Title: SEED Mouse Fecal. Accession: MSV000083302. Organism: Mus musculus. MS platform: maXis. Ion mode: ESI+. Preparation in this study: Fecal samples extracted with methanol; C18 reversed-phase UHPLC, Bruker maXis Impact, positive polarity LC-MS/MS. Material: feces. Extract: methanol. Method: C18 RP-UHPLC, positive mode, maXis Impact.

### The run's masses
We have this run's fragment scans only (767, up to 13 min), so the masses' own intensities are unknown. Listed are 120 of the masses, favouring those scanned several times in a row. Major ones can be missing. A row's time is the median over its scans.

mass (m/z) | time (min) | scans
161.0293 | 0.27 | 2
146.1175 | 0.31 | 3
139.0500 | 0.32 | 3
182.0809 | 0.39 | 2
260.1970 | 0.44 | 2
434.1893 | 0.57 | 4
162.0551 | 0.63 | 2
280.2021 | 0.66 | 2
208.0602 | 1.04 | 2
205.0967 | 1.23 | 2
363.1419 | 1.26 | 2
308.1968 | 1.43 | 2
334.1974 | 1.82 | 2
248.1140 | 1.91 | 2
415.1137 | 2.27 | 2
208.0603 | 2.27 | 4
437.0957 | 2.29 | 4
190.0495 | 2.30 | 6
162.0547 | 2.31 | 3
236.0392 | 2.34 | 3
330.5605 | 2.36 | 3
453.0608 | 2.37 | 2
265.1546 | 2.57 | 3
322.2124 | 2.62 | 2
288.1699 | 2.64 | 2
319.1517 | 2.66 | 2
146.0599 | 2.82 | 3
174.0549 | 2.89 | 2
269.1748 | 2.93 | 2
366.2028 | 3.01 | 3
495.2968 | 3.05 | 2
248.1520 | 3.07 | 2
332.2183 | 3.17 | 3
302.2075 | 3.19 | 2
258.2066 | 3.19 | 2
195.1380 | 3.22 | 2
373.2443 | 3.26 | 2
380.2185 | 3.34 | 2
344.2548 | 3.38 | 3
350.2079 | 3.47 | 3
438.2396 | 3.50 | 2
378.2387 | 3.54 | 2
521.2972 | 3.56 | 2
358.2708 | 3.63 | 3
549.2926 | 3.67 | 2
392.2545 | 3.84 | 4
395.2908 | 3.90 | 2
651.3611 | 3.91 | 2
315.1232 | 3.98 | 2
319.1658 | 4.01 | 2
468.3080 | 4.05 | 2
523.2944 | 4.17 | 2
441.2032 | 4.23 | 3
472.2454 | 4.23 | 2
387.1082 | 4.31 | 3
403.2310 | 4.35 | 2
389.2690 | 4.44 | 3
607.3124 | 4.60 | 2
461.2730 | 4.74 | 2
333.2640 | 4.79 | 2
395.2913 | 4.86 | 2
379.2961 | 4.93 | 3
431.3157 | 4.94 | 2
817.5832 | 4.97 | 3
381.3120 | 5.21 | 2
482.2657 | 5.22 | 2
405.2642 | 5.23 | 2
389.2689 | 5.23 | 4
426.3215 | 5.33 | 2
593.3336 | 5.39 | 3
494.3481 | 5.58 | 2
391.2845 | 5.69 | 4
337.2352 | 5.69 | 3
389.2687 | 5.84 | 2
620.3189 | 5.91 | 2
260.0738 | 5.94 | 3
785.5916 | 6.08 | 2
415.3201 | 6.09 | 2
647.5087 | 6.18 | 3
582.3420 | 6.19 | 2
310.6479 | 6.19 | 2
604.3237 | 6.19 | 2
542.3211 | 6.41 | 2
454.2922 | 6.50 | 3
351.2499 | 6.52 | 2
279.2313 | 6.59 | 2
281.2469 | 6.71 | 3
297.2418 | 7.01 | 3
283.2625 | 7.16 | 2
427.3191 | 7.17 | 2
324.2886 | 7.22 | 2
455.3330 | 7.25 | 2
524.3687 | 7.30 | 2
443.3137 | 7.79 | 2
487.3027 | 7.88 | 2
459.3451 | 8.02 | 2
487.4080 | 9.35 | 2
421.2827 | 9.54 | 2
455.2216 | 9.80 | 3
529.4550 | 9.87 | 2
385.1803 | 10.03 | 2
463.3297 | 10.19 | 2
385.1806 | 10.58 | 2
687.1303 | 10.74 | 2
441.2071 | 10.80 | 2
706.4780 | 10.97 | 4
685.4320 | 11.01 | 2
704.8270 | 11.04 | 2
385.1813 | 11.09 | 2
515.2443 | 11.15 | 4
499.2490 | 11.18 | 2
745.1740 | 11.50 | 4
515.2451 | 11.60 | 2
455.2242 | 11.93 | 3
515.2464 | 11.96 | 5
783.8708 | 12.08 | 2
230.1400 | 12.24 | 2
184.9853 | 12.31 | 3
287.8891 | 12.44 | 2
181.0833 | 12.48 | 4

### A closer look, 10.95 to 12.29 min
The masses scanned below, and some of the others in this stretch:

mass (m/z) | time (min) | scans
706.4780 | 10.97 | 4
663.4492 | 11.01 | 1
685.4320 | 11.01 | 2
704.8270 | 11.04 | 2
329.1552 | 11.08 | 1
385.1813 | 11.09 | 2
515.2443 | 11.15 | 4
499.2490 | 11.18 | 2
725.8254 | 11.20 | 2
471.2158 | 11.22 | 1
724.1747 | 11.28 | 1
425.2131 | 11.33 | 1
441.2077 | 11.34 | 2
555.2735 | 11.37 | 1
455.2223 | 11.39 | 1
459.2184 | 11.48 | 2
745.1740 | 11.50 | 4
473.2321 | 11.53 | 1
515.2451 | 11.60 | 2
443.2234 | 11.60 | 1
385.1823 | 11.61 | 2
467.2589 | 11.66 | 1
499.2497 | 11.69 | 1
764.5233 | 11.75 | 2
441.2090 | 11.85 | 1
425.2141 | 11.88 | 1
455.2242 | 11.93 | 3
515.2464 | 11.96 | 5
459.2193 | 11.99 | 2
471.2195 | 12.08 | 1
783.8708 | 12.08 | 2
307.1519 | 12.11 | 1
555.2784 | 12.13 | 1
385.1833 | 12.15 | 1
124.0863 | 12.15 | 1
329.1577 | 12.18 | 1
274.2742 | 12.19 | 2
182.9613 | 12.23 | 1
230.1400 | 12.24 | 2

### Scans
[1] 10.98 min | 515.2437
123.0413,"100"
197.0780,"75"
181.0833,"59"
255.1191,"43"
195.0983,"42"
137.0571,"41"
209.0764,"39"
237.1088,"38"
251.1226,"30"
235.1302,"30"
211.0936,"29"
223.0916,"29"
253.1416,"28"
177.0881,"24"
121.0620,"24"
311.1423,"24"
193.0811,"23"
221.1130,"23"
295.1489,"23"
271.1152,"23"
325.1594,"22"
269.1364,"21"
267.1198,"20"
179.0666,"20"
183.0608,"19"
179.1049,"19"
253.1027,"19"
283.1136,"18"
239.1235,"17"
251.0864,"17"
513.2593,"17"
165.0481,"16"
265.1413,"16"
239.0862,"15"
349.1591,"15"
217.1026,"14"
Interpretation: Ion formula probably C21H35N6O9+. The call may need more than this one scan. Confidence 0.67.
Fragment ions: 177.0881 C7H9N6+; 179.1049 C9H13N3O+•; 181.0833 C6H9N6O+; 183.0608 C4H11N2O6+; 193.0811 C6H13N2O5+; 195.0983 C7H11N6O+; 197.0780 C6H9N6O2+; 209.0764 C6H13N2O6+; 211.0936 C7H11N6O2+; 221.1130 C8H17N2O5+; 223.0916 C7H15N2O6+; 235.1302 C10H15N6O+; 251.0864 C8H15N2O7+; 251.1226 C9H19N2O6+; 267.1198 C10H15N6O3+; 271.1152 C9H15N6O4+; 295.1489 C11H23N2O7+; 325.1594 C12H25N2O8+; 349.1591 C14H25N2O8+

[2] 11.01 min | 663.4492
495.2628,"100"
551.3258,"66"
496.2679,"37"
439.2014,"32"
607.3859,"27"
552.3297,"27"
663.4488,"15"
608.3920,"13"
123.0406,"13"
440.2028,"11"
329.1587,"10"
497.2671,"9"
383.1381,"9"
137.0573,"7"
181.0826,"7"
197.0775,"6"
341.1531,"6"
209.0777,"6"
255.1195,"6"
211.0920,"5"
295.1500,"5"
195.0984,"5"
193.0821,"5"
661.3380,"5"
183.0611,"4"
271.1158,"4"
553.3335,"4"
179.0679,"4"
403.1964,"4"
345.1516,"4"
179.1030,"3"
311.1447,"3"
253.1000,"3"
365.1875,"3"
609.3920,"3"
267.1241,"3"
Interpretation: [M+H]+ of C42H63O4P, probably Tris(2,4-di-tert-butylphenyl)phosphate, CC(C)(C)c1ccc(OP(=O)(Oc2ccc(C(C)(C)C)cc2C(C)(C)C)Oc2ccc(C(C)(C)C)cc2C(C)(C)C)c(C(C)(C)C)c1. Confidence 0.81. Likely class: Organic phosphoric acids and derivatives.
Structure candidates for C42H63O4P [M+H]+, most likely first: Tris(2,4-di-tert-butylphenyl)phosphate, CC(C)(C)c1ccc(OP(=O)(Oc2ccc(C(C)(C)C)cc2C(C)(C)C)Oc2ccc(C(C)(C)C)cc2C(C)(C)C)c(C(C)(C)C)c1 (0.81); none of these (0.19)
Fragment ions: 383.1381 C22H24O4P+; 439.2014 C26H32O4P+; 495.2628 C30H40O4P+; 551.3258 C34H48O4P+; 663.4488 precursor

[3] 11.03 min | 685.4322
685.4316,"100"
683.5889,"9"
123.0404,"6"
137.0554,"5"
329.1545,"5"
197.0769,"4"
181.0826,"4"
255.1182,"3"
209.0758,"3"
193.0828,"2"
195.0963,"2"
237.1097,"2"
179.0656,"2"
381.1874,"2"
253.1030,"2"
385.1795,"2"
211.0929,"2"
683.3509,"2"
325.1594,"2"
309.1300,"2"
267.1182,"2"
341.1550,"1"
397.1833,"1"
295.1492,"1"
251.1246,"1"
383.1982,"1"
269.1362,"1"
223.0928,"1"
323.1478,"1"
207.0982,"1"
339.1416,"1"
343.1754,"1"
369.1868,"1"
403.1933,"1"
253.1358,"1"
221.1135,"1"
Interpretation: Appears at about the same time as scan 2, and together they fit one molecule, C42H63O4P, as [M+H]+ there and [M+Na]+ here. So this ion is probably C42H63NaO4P+.

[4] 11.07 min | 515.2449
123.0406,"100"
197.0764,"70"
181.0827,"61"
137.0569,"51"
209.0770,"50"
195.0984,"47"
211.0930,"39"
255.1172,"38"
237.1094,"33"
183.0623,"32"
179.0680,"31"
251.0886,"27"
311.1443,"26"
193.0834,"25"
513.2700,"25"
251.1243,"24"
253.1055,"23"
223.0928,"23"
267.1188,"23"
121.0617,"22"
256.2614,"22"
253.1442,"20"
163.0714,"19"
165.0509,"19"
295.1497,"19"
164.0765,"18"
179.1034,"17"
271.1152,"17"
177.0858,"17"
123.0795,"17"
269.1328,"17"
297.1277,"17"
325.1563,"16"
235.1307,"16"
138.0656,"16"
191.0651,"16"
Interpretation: Ion formula probably C21H35N6O9+. The call may need more than this one scan. Confidence 0.67.
Fragment ions: 123.0795 C8H11O+; 138.0656 C6H8N3O+; 163.0714 C5H11N2O4+; 177.0858 C6H13N2O4+; 179.0680 C6H7N6O+; 179.1034 C7H11N6+; 181.0827 C6H9N6O+; 191.0651 C6H11N2O5+; 193.0834 C7H9N6O+; 195.0984 C7H11N6O+; 197.0764 C5H13N2O6+; 235.1307 C10H15N6O+; 237.1094 C9H13N6O2+; 251.0886 C9H11N6O3+; 271.1152 C9H15N6O4+

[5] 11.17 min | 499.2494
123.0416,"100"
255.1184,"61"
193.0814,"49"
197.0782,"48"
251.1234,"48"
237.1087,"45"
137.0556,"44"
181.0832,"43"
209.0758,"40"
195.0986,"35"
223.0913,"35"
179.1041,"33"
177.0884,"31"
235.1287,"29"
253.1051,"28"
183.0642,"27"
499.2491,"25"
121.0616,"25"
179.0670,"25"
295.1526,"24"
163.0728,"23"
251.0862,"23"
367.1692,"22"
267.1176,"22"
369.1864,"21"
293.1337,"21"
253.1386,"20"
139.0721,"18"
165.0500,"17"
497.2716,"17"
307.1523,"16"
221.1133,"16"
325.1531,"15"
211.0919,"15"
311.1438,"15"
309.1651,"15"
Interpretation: Ion formula probably C23H40NaO10+. A better scan would help confirm this. Confidence 0.72.
Fragment ions: 121.0616 C6H10NaO+; 123.0416 C5H8NaO2+; 139.0721 C6H12NaO2+; 163.0728 C8H12NaO2+; 177.0884 C9H14NaO2+; 179.0670 C8H12NaO3+; 179.1041 C9H16NaO2+; 181.0832 C8H14NaO3+; 183.0642 C9H11O4+; 195.0986 C9H16NaO3+; 197.0782 C8H14NaO4+; 221.1133 C11H18NaO3+; 237.1087 C11H18NaO4+; 253.1051 C11H18NaO5+; 267.1176 C21H15+; 307.1523 C15H24NaO5+; 369.1864 C17H30NaO7+; 499.2491 precursor

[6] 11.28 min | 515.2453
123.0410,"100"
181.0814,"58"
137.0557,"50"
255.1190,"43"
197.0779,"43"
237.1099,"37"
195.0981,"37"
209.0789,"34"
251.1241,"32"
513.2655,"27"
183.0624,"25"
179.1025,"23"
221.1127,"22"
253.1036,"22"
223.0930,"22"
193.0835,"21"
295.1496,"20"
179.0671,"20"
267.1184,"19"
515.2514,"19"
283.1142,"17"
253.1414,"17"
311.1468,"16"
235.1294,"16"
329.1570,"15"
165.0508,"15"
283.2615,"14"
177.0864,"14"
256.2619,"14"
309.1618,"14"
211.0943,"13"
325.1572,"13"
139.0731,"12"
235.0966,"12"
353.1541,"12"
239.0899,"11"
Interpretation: Ion formula probably C21H35N6O9+. The call may need more than this one scan. Confidence 0.75.
Fragment ions: 137.0557 C3H9N2O4+; 177.0864 C6H13N2O4+; 179.0671 C6H7N6O+; 179.1025 C6H15N2O4+; 181.0814 C5H13N2O5+; 193.0835 C7H9N6O+; 197.0779 C6H9N6O2+; 211.0943 C7H11N6O2+; 221.1127 C8H17N2O5+; 237.1099 C9H13N6O2+; 329.1570 C12H21N6O5+; 353.1541 C13H25N2O9+

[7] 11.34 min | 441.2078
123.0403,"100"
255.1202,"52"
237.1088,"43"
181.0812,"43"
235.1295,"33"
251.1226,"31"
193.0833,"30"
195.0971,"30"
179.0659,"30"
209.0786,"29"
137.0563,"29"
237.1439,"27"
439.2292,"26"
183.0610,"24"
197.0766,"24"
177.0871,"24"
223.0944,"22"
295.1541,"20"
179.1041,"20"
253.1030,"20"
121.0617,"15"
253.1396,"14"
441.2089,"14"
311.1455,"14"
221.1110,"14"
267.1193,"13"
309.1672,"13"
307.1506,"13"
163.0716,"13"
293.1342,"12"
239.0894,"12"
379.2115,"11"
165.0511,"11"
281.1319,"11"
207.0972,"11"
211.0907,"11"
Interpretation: The ion is C20H34NaO9+. A better scan would help confirm this.

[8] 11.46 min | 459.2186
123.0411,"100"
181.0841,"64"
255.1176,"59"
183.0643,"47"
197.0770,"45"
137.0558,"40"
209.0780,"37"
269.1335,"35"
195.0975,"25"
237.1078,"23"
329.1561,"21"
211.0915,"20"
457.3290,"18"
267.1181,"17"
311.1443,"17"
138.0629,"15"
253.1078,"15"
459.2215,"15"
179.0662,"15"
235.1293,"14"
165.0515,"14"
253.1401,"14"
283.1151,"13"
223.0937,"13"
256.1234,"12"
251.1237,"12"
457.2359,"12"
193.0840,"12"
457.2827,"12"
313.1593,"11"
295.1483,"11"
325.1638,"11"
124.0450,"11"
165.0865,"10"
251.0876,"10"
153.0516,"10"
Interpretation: Ion formula probably C20H36NaO10+. This ion alone may not settle the call.

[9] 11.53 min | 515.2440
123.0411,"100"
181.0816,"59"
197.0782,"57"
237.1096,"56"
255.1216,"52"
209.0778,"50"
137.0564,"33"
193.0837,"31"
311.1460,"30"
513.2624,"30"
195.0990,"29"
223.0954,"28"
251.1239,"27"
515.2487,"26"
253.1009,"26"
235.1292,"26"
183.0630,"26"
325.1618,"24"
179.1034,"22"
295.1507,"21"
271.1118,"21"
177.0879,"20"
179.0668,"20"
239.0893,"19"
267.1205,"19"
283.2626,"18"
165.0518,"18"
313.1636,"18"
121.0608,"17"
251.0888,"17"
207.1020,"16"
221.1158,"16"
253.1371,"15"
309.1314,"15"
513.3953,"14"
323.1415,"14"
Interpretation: Ion formula probably C21H35N6O9+. The call may need more than this one scan. Confidence 0.65.
Fragment ions: 121.0608 C3H9N2O3+; 177.0879 C7H9N6+; 179.1034 C7H11N6+; 181.0816 C5H13N2O5+; 193.0837 C7H9N6O+; 195.0990 C7H11N6O+; 197.0782 C6H9N6O2+; 207.1020 C12H15O3+; 209.0778 C7H9N6O2+; 223.0954 C12H15O4+; 237.1096 C9H13N6O2+; 251.0888 C9H11N6O3+; 255.1216 C13H19O5+; 267.1205 C10H15N6O3+; 311.1460 C12H19N6O4+; 313.1636 C16H25O6+; 325.1618 C13H21N6O4+; 515.2487 precursor

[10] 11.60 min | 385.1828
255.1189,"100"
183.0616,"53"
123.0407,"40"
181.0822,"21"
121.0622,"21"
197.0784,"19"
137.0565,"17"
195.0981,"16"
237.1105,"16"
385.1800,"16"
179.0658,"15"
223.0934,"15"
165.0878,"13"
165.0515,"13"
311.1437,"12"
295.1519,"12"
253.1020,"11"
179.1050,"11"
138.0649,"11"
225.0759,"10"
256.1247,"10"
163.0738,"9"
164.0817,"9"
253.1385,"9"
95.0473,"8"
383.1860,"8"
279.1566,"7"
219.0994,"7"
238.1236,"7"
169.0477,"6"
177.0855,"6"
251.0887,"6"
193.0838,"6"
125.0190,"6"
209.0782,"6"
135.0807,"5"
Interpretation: Ion formula probably C17H30NaO8+. Confidence 0.60.
Fragment ions: 95.0473 C4H8NaO+; 121.0622 C6H10NaO+; 123.0407 C5H8NaO2+; 135.0807 C9H11O+; 137.0565 C6H10NaO2+; 165.0515 C7H10NaO3+; 165.0878 C8H14NaO2+; 169.0477 C6H10NaO4+; 183.0616 C7H12NaO4+; 193.0838 C9H14NaO3+; 195.0981 C9H16NaO3+; 197.0784 C8H14NaO4+; 209.0782 C9H14NaO4+; 219.0994 C11H16NaO3+; 223.0934 C10H16NaO4+; 237.1105 C11H18NaO4+; 251.0887 C11H16NaO5+; 255.1189 C11H20NaO5+; 279.1566 C14H24NaO4+; 295.1519 C14H24NaO5+; 385.1800 precursor

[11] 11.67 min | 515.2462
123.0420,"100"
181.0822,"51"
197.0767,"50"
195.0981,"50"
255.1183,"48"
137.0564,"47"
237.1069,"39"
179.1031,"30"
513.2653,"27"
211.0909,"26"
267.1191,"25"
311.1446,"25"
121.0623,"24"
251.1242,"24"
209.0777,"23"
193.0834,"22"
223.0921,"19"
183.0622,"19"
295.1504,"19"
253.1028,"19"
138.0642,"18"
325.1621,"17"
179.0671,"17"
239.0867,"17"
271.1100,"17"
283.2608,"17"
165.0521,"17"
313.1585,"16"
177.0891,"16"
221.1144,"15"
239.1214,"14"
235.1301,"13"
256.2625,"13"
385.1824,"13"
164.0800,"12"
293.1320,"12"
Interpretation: Ion formula probably C21H35N6O9+. The call may need more than this one scan. Confidence 0.79.
Fragment ions: 121.0623 C6H7N3+•; 164.0800 C6H8N6+•; 177.0891 C9H11N3O+•; 179.0671 C6H7N6O+; 193.0834 C7H9N6O+; 197.0767 C5H13N2O6+; 209.0777 C7H9N6O2+; 221.1144 C9H13N6O+; 223.0921 C7H15N2O6+; 235.1301 C10H15N6O+; 237.1069 C8H17N2O6+; 239.0867 C7H15N2O7+; 283.2608 C14H31N6+; 325.1621 C13H21N6O4+; 385.1824 C15H25N6O6+

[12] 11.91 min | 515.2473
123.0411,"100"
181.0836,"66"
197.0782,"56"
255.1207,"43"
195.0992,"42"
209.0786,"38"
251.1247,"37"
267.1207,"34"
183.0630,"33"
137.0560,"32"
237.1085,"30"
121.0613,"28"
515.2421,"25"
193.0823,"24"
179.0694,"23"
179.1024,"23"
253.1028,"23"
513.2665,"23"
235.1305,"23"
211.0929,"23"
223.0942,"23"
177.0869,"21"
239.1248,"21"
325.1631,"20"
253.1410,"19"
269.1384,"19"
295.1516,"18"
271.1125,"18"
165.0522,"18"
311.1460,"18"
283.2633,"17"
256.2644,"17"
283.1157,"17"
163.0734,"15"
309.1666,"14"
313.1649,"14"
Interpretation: Ion formula probably C21H35N6O9+. The call may need more than this one scan. Confidence 0.66.
Fragment ions: 121.0613 C3H9N2O3+; 177.0869 C6H13N2O4+; 179.0694 C10H11O3+; 179.1024 C6H15N2O4+; 181.0836 C6H9N6O+; 195.0992 C7H11N6O+; 197.0782 C6H9N6O2+; 209.0786 C7H9N6O2+; 223.0942 C8H11N6O2+; 235.1305 C10H15N6O+; 239.1248 C9H15N6O2+; 251.1247 C10H15N6O2+; 253.1410 C10H17N6O2+; 295.1516 C12H19N6O3+; 313.1649 C16H25O6+; 325.1631 C17H25O6+; 515.2421 precursor

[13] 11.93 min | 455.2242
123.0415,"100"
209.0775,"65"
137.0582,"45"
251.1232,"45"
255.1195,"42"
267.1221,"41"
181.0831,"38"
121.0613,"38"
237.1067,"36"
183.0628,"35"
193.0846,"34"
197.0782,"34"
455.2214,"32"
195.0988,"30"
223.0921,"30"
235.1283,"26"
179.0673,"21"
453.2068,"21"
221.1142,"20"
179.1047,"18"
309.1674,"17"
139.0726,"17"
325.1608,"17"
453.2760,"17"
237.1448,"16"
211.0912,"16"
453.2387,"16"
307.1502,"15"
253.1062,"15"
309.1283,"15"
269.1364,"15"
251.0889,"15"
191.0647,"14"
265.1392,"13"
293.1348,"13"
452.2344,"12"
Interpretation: Likely formula C21H36O9 ([M+Na]+, ion C21H36NaO9+). A better scan would help confirm this. Confidence 0.78.
Fragment ions: 121.0613 C6H10NaO+; 123.0415 C5H8NaO2+; 139.0726 C6H12NaO2+; 179.0673 C8H12NaO3+; 179.1047 C9H16NaO2+; 181.0831 C8H14NaO3+; 183.0628 C7H12NaO4+; 193.0846 C11H13O3+; 195.0988 C9H16NaO3+; 197.0782 C8H14NaO4+; 209.0775 C9H14NaO4+; 221.1142 C11H18NaO3+; 237.1448 C12H22NaO3+; 251.0889 C11H16NaO5+; 253.1062 C13H17O5+; 255.1195 C11H20NaO5+; 265.1392 C13H22NaO4+; 267.1221 C14H19O5+; 269.1364 C12H22NaO5+; 293.1348 C14H22NaO5+; 307.1502 C15H24NaO5+; 309.1674 C15H26NaO5+; 325.1608 C15H26NaO6+; 455.2214 precursor

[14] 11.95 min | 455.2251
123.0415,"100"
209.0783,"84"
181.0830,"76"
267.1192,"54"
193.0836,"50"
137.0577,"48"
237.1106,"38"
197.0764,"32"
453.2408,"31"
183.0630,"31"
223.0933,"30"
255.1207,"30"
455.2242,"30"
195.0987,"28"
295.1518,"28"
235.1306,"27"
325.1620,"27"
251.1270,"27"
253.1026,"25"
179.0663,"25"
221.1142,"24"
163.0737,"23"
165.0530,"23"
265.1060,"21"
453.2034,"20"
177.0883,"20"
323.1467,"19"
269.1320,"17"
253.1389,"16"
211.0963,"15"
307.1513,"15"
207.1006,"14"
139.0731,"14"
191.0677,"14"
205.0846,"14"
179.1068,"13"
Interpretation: Likely formula C21H36O9 ([M+Na]+, ion C21H36NaO9+). Confidence 0.83.
Fragment ions: 123.0415 C5H8NaO2+; 137.0577 C6H10NaO2+; 139.0731 C6H12NaO2+; 177.0883 C9H14NaO2+; 179.1068 C11H15O2+; 181.0830 C8H14NaO3+; 183.0630 C7H12NaO4+; 191.0677 C9H12NaO3+; 193.0836 C9H14NaO3+; 195.0987 C9H16NaO3+; 205.0846 C12H13O3+; 207.1006 C12H15O3+; 209.0783 C9H14NaO4+; 211.0963 C11H15O4+; 221.1142 C11H18NaO3+; 223.0933 C10H16NaO4+; 235.1306 C12H20NaO3+; 237.1106 C13H17O4+; 251.1270 C14H19O4+; 255.1207 C11H20NaO5+; 267.1192 C12H20NaO5+; 295.1518 C14H24NaO5+; 307.1513 C15H24NaO5+; 323.1467 C15H24NaO6+; 325.1620 C15H26NaO6+; 455.2242 precursor

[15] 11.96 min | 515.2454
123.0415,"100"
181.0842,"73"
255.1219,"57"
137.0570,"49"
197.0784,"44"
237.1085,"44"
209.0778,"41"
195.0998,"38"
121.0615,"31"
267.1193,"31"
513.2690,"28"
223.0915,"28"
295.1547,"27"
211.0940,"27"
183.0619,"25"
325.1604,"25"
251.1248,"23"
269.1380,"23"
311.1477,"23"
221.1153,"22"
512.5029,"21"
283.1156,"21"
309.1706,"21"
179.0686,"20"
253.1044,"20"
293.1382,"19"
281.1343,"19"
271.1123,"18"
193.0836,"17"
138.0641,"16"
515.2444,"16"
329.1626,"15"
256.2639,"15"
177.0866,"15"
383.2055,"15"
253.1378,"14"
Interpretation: Ion formula probably C21H35N6O9+. The call may need more than this one scan. Confidence 0.79.
Fragment ions: 121.0615 C3H9N2O3+; 177.0866 C6H13N2O4+; 179.0686 C8H9N3O2+•; 181.0842 C8H11N3O2+•; 193.0836 C7H9N6O+; 195.0998 C9H13N3O2+•; 197.0784 C6H9N6O2+; 209.0778 C7H9N6O2+; 211.0940 C7H11N6O2+; 223.0915 C7H15N2O6+; 251.1248 C10H15N6O2+; 253.1044 C9H13N6O3+; 255.1219 C13H19O5+; 293.1382 C16H21O5+; 295.1547 C16H23O5+; 311.1477 C16H23O6+; 515.2444 precursor

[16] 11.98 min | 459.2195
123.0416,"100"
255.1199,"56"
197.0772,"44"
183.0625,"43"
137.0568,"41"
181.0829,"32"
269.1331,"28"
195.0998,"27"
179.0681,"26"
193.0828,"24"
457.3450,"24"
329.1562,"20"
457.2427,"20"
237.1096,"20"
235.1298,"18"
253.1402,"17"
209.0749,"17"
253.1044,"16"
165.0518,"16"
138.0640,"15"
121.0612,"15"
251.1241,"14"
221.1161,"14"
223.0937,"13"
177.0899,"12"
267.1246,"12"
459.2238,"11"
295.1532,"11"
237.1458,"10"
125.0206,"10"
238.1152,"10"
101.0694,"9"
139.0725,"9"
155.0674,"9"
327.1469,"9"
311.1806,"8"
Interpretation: Ion formula probably C20H36NaO10+. This ion alone may not settle the call. Confidence 0.77.
Fragment ions: 121.0612 C6H10NaO+; 123.0416 C5H8NaO2+; 125.0206 C4H6NaO3+; 137.0568 C6H10NaO2+; 139.0725 C6H12NaO2+; 155.0674 C6H12NaO3+; 165.0518 C7H10NaO3+; 177.0899 C11H13O2+; 179.0681 C8H12NaO3+; 181.0829 C8H14NaO3+; 183.0625 C7H12NaO4+; 193.0828 C9H14NaO3+; 195.0998 C9H16NaO3+; 197.0772 C8H14NaO4+; 221.1161 C13H17O3+; 223.0937 C10H16NaO4+; 235.1298 C12H20NaO3+; 237.1096 C11H18NaO4+; 237.1458 C12H22NaO3+; 251.1241 C12H20NaO4+; 253.1044 C11H18NaO5+; 253.1402 C12H22NaO4+; 255.1199 C11H20NaO5+; 329.1562 C14H26NaO7+; 459.2238 precursor

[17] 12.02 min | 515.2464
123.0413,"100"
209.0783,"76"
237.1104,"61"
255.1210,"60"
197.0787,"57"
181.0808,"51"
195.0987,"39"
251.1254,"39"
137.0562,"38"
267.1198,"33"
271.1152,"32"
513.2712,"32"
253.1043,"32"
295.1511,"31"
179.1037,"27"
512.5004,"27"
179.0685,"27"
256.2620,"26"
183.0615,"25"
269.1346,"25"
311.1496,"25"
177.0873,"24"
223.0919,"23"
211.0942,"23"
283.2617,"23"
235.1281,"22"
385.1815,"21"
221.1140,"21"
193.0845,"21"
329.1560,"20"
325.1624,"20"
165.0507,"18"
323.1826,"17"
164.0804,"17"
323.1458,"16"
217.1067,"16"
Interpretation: Ion formula probably C21H35N6O9+. The call may need more than this one scan. Confidence 0.74.
Fragment ions: 164.0804 C6H8N6+•; 179.0685 C8H9N3O2+•; 179.1037 C7H11N6+; 181.0808 C5H13N2O5+; 193.0845 C9H11N3O2+•; 195.0987 C7H11N6O+; 197.0787 C6H9N6O2+; 209.0783 C7H9N6O2+; 211.0942 C7H11N6O2+; 217.1067 C10H17O5+; 221.1140 C9H13N6O+; 223.0919 C7H15N2O6+; 235.1281 C9H19N2O5+; 237.1104 C11H15N3O3+•; 251.1254 C10H15N6O2+; 253.1043 C9H13N6O3+; 267.1198 C10H15N6O3+; 271.1152 C9H15N6O4+; 295.1511 C12H19N6O3+; 311.1496 C16H23O6+; 323.1826 C14H23N6O3+; 385.1815 C15H25N6O6+

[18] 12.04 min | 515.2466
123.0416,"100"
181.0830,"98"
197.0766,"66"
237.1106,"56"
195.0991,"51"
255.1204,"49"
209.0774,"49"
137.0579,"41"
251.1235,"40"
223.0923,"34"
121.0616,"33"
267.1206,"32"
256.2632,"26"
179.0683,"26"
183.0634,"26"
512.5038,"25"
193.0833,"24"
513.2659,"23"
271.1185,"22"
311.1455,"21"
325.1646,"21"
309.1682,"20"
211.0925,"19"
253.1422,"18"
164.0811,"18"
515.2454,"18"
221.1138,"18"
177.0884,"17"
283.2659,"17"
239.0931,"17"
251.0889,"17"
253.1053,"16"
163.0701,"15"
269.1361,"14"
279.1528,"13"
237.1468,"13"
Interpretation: Ion formula probably C21H35N6O9+. The call may need more than this one scan. Confidence 0.66.
Fragment ions: 137.0579 C6H7N3O+•; 163.0701 C5H11N2O4+; 164.0811 C8H10N3O+; 177.0884 C7H9N6+; 179.0683 C8H9N3O2+•; 181.0830 C6H9N6O+; 183.0634 C7H9N3O3+•; 193.0833 C7H9N6O+; 195.0991 C7H11N6O+; 197.0766 C5H13N2O6+; 237.1468 C12H19N3O2+•; 239.0931 C13H11N4O+; 251.0889 C9H11N6O3+; 253.1053 C11H15N3O4+•; 253.1422 C14H21O4+; 255.1204 C9H15N6O3+; 269.1361 C10H17N6O3+; 309.1682 C17H25O5+; 515.2454 precursor

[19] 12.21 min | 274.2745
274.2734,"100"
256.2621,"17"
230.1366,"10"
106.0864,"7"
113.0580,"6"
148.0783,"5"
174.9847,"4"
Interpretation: Ion formula probably C16H36NO2+. Confidence 0.84.
Structure candidates, most likely first: Lauryldiethanolamine, CCCCCCCCCCCCN(CCO)CCO as [M+H]+ (0.09); Palmitic acid, CCCCCCCCCCCCCCCC(=O)O as [M+NH4]+ (0.08); none of these (0.83)
Fragment ions: 106.0864 C4H12NO2+; 256.2621 C16H34NO+; 274.2734 precursor

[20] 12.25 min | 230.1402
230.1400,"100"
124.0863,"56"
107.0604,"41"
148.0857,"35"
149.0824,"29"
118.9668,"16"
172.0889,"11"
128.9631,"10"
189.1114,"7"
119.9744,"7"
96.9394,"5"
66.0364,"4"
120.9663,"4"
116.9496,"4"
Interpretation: Ion formula probably C12H16N5+. A better scan would help confirm this. Confidence 0.81.
Fragment ions: 107.0604 C6H7N2+; 124.0863 C6H10N3+; 148.0857 C8H10N3+; 149.0824 C7H9N4+; 230.1400 precursor

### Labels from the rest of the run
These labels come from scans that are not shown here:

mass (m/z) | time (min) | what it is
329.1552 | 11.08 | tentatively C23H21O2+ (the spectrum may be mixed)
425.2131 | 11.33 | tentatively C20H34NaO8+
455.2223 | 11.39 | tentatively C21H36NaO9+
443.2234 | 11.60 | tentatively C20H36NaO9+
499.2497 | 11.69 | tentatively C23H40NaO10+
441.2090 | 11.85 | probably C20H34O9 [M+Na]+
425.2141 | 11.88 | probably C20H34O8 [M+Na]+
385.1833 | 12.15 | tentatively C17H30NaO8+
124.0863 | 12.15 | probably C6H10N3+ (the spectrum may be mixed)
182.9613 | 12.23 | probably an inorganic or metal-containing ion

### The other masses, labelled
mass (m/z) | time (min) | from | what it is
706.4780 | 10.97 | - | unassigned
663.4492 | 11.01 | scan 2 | likely Tris(2,4-di-tert-butylphenyl)phosphate, C42H63O4P [M+H]+, usually a lab contaminant
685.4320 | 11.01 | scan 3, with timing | probably [M+Na]+ of the molecule that gives 663.4492 (likely Tris(2,4-di-tert-butylphenyl)phosphate), usually a lab contaminant
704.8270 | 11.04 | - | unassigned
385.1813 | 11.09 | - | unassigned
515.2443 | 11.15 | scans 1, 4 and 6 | tentatively C21H35N6O9+
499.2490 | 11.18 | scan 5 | tentatively C23H40NaO10+
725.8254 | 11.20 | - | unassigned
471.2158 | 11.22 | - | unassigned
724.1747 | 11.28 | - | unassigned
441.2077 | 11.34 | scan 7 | probably C20H34NaO9+
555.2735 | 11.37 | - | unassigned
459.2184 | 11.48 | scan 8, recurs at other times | tentatively C20H36NaO10+ (perhaps background, or a peak's tail)
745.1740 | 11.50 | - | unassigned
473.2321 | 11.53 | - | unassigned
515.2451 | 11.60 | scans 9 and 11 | tentatively C21H35N6O9+
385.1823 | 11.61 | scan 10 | tentatively C17H30NaO8+
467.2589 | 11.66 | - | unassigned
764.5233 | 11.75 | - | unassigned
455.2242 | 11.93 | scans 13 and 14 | probably C21H36O9 [M+Na]+
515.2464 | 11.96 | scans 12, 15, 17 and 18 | tentatively C21H35N6O9+
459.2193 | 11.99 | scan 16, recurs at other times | tentatively C20H36NaO10+ (perhaps background, or a peak's tail)
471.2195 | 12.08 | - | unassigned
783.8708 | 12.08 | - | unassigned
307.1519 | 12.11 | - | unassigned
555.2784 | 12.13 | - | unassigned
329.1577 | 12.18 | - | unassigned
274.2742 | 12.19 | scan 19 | tentatively C16H36NO2+
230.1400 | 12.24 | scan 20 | tentatively C12H16N5+

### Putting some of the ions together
- At 11.01 min, 2 masses probably come from one molecule, likely Tris(2,4-di-tert-butylphenyl)phosphate (C42H63O4P), usually a lab contaminant: 663.4492 [M+H]+ and 685.4320 [M+Na]+.